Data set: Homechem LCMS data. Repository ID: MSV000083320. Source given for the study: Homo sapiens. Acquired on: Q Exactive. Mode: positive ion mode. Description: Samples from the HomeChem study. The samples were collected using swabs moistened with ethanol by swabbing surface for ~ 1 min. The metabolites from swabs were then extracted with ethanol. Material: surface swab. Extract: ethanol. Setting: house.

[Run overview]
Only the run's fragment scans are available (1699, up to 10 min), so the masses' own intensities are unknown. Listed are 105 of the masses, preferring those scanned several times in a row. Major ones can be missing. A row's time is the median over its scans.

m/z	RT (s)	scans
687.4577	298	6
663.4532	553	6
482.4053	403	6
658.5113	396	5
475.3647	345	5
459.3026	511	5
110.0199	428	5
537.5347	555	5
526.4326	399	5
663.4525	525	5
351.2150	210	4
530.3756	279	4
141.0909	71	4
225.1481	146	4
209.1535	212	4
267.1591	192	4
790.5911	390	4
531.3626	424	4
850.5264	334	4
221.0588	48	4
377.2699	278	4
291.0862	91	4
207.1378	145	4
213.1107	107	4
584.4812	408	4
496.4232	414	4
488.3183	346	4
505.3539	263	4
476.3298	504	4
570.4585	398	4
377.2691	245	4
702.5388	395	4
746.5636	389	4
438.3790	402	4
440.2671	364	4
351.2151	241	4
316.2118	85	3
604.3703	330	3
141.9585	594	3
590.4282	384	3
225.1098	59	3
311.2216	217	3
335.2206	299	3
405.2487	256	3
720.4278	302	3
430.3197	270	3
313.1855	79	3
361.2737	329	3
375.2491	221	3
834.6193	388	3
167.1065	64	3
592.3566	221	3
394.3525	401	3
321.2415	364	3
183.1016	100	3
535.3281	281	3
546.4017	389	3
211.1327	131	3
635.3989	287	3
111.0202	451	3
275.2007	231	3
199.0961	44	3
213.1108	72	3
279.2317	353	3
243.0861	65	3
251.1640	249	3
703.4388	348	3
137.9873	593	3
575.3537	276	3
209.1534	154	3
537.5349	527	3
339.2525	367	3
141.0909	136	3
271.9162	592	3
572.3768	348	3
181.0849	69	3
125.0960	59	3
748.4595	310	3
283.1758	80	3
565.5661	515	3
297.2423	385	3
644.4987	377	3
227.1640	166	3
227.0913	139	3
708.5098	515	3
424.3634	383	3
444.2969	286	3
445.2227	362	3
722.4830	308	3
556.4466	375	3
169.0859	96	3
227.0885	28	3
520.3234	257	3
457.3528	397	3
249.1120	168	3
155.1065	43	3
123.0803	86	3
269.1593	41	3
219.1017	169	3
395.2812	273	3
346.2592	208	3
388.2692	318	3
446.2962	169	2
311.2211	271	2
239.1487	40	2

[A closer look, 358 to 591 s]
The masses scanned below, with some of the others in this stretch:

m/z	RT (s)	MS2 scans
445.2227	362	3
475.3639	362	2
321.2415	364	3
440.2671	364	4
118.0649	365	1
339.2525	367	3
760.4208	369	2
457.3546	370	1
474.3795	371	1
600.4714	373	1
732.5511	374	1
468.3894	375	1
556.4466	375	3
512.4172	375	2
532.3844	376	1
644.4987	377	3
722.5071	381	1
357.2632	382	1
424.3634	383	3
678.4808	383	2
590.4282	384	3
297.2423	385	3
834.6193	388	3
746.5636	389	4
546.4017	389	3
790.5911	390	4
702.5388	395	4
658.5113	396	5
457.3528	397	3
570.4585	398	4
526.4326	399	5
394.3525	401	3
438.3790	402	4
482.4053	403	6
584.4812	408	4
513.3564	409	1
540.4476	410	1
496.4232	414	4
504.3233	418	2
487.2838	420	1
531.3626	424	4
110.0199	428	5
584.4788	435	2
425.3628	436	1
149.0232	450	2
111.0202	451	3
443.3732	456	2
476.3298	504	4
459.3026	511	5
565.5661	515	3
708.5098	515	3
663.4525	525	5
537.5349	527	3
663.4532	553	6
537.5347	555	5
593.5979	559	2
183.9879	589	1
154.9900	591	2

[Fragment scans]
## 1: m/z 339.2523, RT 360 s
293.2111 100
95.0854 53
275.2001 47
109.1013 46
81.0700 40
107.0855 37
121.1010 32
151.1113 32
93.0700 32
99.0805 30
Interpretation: Tentatively the lipid FA 18:3;O2 ethyl ester (C20H34O4, [M+H]+).
Peak assignments:
- 81.0700 C6H9+
- 93.0700 C7H9+
- 95.0854 C7H11+
- 99.0805 C6H11O+
- 107.0855 C8H11+
- 109.1013 C8H13+
- 121.1010 C9H13+
- 151.1113 C10H15O+
- 275.2001 C18H27O2+
- 293.2111 C18H29O3+ (loss of C2H6O)

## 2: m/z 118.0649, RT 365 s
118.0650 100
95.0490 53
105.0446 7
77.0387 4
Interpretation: Tentative composition C8H8N+.

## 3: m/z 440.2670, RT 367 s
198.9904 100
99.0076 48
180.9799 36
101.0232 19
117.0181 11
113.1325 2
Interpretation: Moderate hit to Docusate, CCCCC(CC)COC(=O)CC(C(=O)OCC(CC)CCCC)S(=O)(=O)O; C20H38O7S as [M+NH4]+. The formula is firmer than the structure. Class: Fatty Acyls.
Peak assignments:
- 99.0076 C4H3O3+
- 101.0232 C4H5O3+
- 117.0181 C4H5O4+
- 180.9799 C4H5O6S+
- 198.9904 C4H7O7S+

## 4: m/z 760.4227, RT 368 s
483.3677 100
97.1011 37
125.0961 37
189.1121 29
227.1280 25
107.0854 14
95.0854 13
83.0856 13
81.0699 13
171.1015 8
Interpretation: Tentative composition C34H67NO15P+. Another ion of the same compound would help confirm this.
Peak assignments:
- 81.0699 C6H9+
- 83.0856 C6H11+
- 95.0854 C7H11+
- 97.1011 C7H13+
- 107.0854 C8H11+
- 125.0961 C8H13O+
- 171.1015 C9H15O3+
- 189.1121 C9H17O4+
- 227.1280 C12H19O4+
- 483.3677 C28H51O6+

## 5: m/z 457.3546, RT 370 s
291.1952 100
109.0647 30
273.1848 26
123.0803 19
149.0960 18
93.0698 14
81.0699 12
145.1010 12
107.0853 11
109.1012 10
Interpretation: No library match. Formula: undetermined. By mass alone: 149.0960 C10H13O+, 145.1010 C11H13+, 123.0803 C8H11O+, 109.1012 C8H13+, 109.0647 C7H9O+, 107.0853 C8H11+, 93.0698 C7H9+, 81.0699 C6H9+.

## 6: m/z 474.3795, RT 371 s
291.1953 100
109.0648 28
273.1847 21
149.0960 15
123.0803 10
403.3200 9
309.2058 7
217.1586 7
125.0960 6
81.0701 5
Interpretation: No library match. Candidate ion formulas, none certain: C26H52NO6+, score 0.28. By mass alone: 149.0960 C10H13O+, 125.0960 C8H13O+, 123.0803 C8H11O+, 109.0648 C7H9O+, 81.0701 C6H9+.

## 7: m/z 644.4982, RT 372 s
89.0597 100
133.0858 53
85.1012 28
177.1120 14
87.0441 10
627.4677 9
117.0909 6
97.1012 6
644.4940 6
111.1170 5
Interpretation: Tentatively CCCCCCCCCCCCOCCOCCOCCOCCOCCOCCOCCOCCOCCOCCO or a related isomer (C32H66O11, [M+NH4]+). Likely class: Organooxygen compounds.
Peak assignments:
- 85.1012 C6H13+
- 87.0441 C4H7O2+
- 89.0597 C4H9O2+
- 97.1012 C7H13+
- 111.1170 C8H15+
- 117.0909 C6H13O2+
- 133.0858 C6H13O3+
- 177.1120 C8H17O4+
- 627.4677 C32H67O11+ (loss of NH3)
- 644.4940 C32H70NO11+ precursor

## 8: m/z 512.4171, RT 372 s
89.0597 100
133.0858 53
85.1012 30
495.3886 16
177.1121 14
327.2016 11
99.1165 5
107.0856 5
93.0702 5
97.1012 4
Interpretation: Tentatively Dodecylheptaglycol, CCCCCCCCCCCCOCCOCCOCCOCCOCCOCCOCCO or a related isomer (C26H54O8, [M+NH4]+). Likely class: Organooxygen compounds.
Peak assignments:
- 85.1012 C6H13+
- 89.0597 C4H9O2+
- 93.0702 C7H9+
- 97.1012 C7H13+
- 99.1165 C7H15+
- 107.0856 C8H11+
- 133.0858 C6H13O3+
- 177.1121 C8H17O4+
- 327.2016 C14H31O8+
- 495.3886 C26H55O8+ (loss of NH3)

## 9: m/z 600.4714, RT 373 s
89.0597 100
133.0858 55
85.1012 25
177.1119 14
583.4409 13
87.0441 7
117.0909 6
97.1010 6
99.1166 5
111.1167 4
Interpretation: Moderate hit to Polidocanol, C(CCCCCCCCC)CCOCCOCCOCCOCCOCCOCCOCCOCCOCCO; C30H62O10 as [M+NH4]+. The formula is firmer than the structure. The spectrum does not place double bonds or branches. Compound class: Organooxygen compounds.
Peak assignments:
- 85.1012 C6H13+
- 87.0441 C4H7O2+
- 89.0597 C4H9O2+
- 97.1010 C7H13+
- 99.1166 C7H15+
- 111.1167 C8H15+
- 117.0909 C6H13O2+
- 133.0858 C6H13O3+
- 177.1119 C8H17O4+
- 583.4409 C30H63O10+ (loss of NH3)

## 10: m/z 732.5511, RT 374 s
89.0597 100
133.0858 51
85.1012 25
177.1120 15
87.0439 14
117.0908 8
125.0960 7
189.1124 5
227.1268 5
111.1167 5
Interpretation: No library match. Candidate ion formulas, none certain: C40H79NO8P+, score 0.55. The first would be C40H78NO8P as [M+H]+. Assuming C40H79NO8P+: fragments: 227.1268 C12H19O4+, 189.1124 C9H17O4+, 125.0960 C8H13O+, 117.0908 C6H13O2+, 111.1167 C8H15+, 87.0439 C4H7O2+, 85.1012 C6H13+.

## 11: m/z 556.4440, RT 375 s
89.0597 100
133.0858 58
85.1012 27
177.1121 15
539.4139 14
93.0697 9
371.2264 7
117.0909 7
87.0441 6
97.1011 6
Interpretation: Tentatively Octaethylene glycol monododecyl ether, CCCCCCCCCCCCOCCOCCOCCOCCOCCOCCOCCOCCO or a related isomer (C28H58O9, [M+NH4]+). Likely class: Organooxygen compounds.
Peak assignments:
- 85.1012 C6H13+
- 87.0441 C4H7O2+
- 89.0597 C4H9O2+
- 93.0697 C7H9+
- 97.1011 C7H13+
- 117.0909 C6H13O2+
- 133.0858 C6H13O3+
- 177.1121 C8H17O4+
- 371.2264 C16H35O9+
- 539.4139 C28H59O9+ (loss of NH3)

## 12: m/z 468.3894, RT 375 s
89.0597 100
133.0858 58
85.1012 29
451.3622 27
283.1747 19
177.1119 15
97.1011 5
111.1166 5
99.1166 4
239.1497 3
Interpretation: Ion C24H54NO7+, likely [M+NH4]+ of C24H50O7; structure open. Likely class: Organooxygen compounds.
Ranked candidates for C24H50O7 [M+NH4]+:
- Hexaethylene glycol monododecyl ether, CCCCCCCCCCCCOCCOCCOCCOCCOCCOCCO 38%
- CCCCCCCCCCC(C)OCCOCCOCCOCCOCCOCCO (in silico) 5%
- other 57%
Peak assignments:
- 85.1012 C6H13+
- 97.1011 C7H13+
- 99.1166 C7H15+
- 111.1166 C8H15+
- 283.1747 C12H27O7+
- 451.3622 C24H51O7+ (loss of NH3)

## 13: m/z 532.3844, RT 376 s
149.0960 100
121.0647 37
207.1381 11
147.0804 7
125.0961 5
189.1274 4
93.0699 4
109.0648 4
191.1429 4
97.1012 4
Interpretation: Tentative composition C28H54NO8+.
Peak assignments:
- 93.0699 C7H9+
- 109.0648 C7H9O+
- 121.0647 C8H9O+
- 125.0961 C8H13O+
- 147.0804 C10H11O+
- 149.0960 C10H13O+
- 189.1274 C13H17O+
- 207.1381 C13H19O2+

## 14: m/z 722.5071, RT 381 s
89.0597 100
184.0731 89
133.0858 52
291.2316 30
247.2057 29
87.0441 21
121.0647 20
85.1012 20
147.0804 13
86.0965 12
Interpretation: Formula only (level 4): ion C41H73NO7P+; adduct uncertain.
Peak assignments:
- 85.1012 C6H13+
- 86.0965 C5H12N+
- 87.0441 C4H7O2+
- 121.0647 C8H9O+
- 147.0804 C10H11O+
- 184.0731 C5H15NO4P+
- 247.2057 C17H27O+
- 291.2316 C19H31O2+

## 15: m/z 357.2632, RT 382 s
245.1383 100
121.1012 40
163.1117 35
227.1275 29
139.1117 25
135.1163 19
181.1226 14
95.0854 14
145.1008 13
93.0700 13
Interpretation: Ion C20H37O5+, likely [M+H]+ of C20H36O5; structure open.
Peak assignments:
- 93.0700 C7H9+
- 95.0854 C7H11+
- 121.1012 C9H13+
- 135.1163 C10H15+
- 139.1117 C9H15O+
- 145.1008 C11H13+
- 163.1117 C11H15O+
- 181.1226 C11H17O2+
- 227.1275 C12H19O4+
- 245.1383 C12H21O5+

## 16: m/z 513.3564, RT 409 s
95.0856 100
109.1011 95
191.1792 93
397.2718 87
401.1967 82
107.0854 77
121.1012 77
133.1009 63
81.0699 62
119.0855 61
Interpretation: Ion C30H50NaO5+, likely [M+Na]+ of C30H50O5; structure open.
Peak assignments:
- 81.0699 C6H9+
- 95.0856 C7H11+
- 107.0854 C8H11+
- 109.1011 C8H13+
- 119.0855 C9H11+
- 121.1012 C9H13+
- 133.1009 C10H13+
- 191.1792 C14H23+
- 397.2718 C24H38NaO3+

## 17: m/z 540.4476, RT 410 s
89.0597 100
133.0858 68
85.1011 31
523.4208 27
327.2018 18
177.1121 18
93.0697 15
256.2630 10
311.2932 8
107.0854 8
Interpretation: Ion C28H62NO8+, likely [M+NH4]+ of C28H58O8; structure open.
Ranked candidates for C28H58O8 [M+NH4]+:
- CCCCCCCCCCCCCCOCCOCCOCCOCCOCCOCCOCCO 52%
- other 48%
Peak assignments:
- 85.1011 C6H13+
- 93.0697 C7H9+
- 107.0854 C8H11+
- 256.2630 C16H34NO+
- 327.2018 C14H31O8+
- 523.4208 C28H59O8+ (loss of NH3)

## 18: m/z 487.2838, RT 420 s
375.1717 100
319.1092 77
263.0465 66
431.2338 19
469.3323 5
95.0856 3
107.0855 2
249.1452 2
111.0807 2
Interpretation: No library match. Candidate ion formulas, none certain: C24H43N2O6S+, score 0.51.

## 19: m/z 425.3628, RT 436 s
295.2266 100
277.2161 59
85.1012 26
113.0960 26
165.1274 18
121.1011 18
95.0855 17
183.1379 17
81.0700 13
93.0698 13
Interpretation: C26H49O4+ fits the precursor's mass; [M+H]+ of C26H48O4. Structure not assigned.
Peak assignments:
- 81.0700 C6H9+
- 85.1012 C6H13+
- 93.0698 C7H9+
- 95.0855 C7H11+
- 113.0960 C7H13O+
- 121.1011 C9H13+
- 165.1274 C11H17O+
- 183.1379 C11H19O2+
- 295.2266 C18H31O3+

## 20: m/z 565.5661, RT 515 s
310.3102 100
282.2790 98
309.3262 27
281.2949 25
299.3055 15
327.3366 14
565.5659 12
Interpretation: Composition C36H73N2O2+; not identified further. Likely class: Fatty Acyls.
Peak assignments:
- 281.2949 C18H37N2+
- 282.2790 C18H36NO+
- 299.3055 C18H39N2O+
- 309.3262 C20H41N2+
- 310.3102 C20H40NO+
- 327.3366 C20H43N2O+
- 565.5659 C36H73N2O2+ precursor

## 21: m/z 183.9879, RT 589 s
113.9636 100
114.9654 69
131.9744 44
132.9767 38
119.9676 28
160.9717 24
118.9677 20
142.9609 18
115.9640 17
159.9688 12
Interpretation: Likely inorganic or metal-containing ion.

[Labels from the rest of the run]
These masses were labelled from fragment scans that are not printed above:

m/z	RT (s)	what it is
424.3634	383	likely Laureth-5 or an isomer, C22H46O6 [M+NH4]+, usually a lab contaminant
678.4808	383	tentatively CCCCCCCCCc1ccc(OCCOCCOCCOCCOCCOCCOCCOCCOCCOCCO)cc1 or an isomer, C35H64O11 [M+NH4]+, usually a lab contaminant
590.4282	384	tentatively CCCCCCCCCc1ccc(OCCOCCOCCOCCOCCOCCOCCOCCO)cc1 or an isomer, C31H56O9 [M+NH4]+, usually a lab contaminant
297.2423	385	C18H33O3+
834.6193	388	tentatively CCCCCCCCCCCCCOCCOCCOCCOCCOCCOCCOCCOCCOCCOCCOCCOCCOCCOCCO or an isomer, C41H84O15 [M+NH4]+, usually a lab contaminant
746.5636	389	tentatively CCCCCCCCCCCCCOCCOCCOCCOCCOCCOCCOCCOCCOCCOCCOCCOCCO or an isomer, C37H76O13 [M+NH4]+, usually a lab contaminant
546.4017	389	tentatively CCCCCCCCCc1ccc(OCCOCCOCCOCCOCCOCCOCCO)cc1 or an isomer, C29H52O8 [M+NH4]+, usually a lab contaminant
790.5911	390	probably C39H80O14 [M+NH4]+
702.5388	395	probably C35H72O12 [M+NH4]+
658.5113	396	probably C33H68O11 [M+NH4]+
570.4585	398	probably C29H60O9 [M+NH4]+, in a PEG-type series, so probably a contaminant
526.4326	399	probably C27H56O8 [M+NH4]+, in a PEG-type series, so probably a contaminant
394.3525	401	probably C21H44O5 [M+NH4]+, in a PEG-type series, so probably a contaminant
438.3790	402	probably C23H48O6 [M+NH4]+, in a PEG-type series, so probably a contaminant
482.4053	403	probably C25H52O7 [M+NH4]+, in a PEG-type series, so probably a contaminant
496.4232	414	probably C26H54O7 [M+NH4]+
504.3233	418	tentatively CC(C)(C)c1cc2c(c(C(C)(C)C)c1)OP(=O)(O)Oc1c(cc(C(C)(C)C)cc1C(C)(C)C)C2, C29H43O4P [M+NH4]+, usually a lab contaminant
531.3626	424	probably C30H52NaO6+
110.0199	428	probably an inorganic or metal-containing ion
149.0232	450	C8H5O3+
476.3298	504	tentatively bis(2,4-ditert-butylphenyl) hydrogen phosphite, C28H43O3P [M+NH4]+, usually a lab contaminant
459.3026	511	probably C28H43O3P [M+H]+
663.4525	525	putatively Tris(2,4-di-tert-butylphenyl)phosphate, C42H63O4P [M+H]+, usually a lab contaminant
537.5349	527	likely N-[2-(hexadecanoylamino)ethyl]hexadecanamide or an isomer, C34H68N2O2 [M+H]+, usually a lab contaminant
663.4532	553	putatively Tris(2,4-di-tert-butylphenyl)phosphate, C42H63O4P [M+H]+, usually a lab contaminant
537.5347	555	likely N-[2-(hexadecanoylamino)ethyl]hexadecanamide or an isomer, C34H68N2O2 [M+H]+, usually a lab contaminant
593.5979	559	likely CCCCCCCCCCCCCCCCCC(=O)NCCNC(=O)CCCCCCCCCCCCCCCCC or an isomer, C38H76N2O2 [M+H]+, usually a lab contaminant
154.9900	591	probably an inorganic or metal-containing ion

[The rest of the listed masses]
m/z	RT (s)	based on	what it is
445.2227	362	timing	probably [M+Na]+ of the molecule that gives 440.2671 (tentatively Docusate or an isomer), usually a lab contaminant
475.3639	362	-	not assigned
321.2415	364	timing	probably [M+H-H2O]+ of the molecule that gives 339.2525 (tentatively FA 18:3;O2 ethyl ester)
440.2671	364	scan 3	tentatively Docusate or an isomer, C20H38O7S [M+NH4]+, usually a lab contaminant
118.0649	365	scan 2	tentatively C8H8N+
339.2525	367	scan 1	tentatively FA 18:3;O2 ethyl ester, C20H34O4 [M+H]+
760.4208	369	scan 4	tentatively C34H67NO15P+
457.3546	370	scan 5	not assigned
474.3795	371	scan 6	not assigned
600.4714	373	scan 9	tentatively Polidocanol or an isomer, C30H62O10 [M+NH4]+, usually a lab contaminant
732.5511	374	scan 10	not assigned
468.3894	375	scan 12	probably C24H50O7 [M+NH4]+
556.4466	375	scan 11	tentatively Octaethylene glycol monododecyl ether or an isomer, C28H58O9 [M+NH4]+, usually a lab contaminant
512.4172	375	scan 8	tentatively Dodecylheptaglycol or an isomer, C26H54O8 [M+NH4]+, usually a lab contaminant
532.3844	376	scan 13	tentatively C28H54NO8+
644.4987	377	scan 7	tentatively CCCCCCCCCCCCOCCOCCOCCOCCOCCOCCOCCOCCOCCOCCO or an isomer, C32H66O11 [M+NH4]+, usually a lab contaminant
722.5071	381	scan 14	C41H73NO7P+, in a PEG-type series, so probably a contaminant
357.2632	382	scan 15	probably C20H36O5 [M+H]+
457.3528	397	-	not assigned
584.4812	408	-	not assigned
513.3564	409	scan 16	probably C30H50O5 [M+Na]+
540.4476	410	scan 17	probably C28H58O8 [M+NH4]+
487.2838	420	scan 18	not assigned
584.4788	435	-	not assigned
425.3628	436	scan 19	probably C26H48O4 [M+H]+
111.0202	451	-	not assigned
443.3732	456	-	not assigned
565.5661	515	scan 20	C36H73N2O2+
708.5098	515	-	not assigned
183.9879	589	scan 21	probably an inorganic or metal-containing ion

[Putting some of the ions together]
- At 364 s, 2 masses probably come from one molecule, tentatively Docusate or an isomer (C20H38O7S), usually a lab contaminant: 440.2671 [M+NH4]+ and 445.2227 [M+Na]+.
- At 367 s, 2 masses probably come from one molecule, tentatively FA 18:3;O2 ethyl ester (C20H34O4): 339.2525 [M+H]+ and 321.2415 [M+H-H2O]+.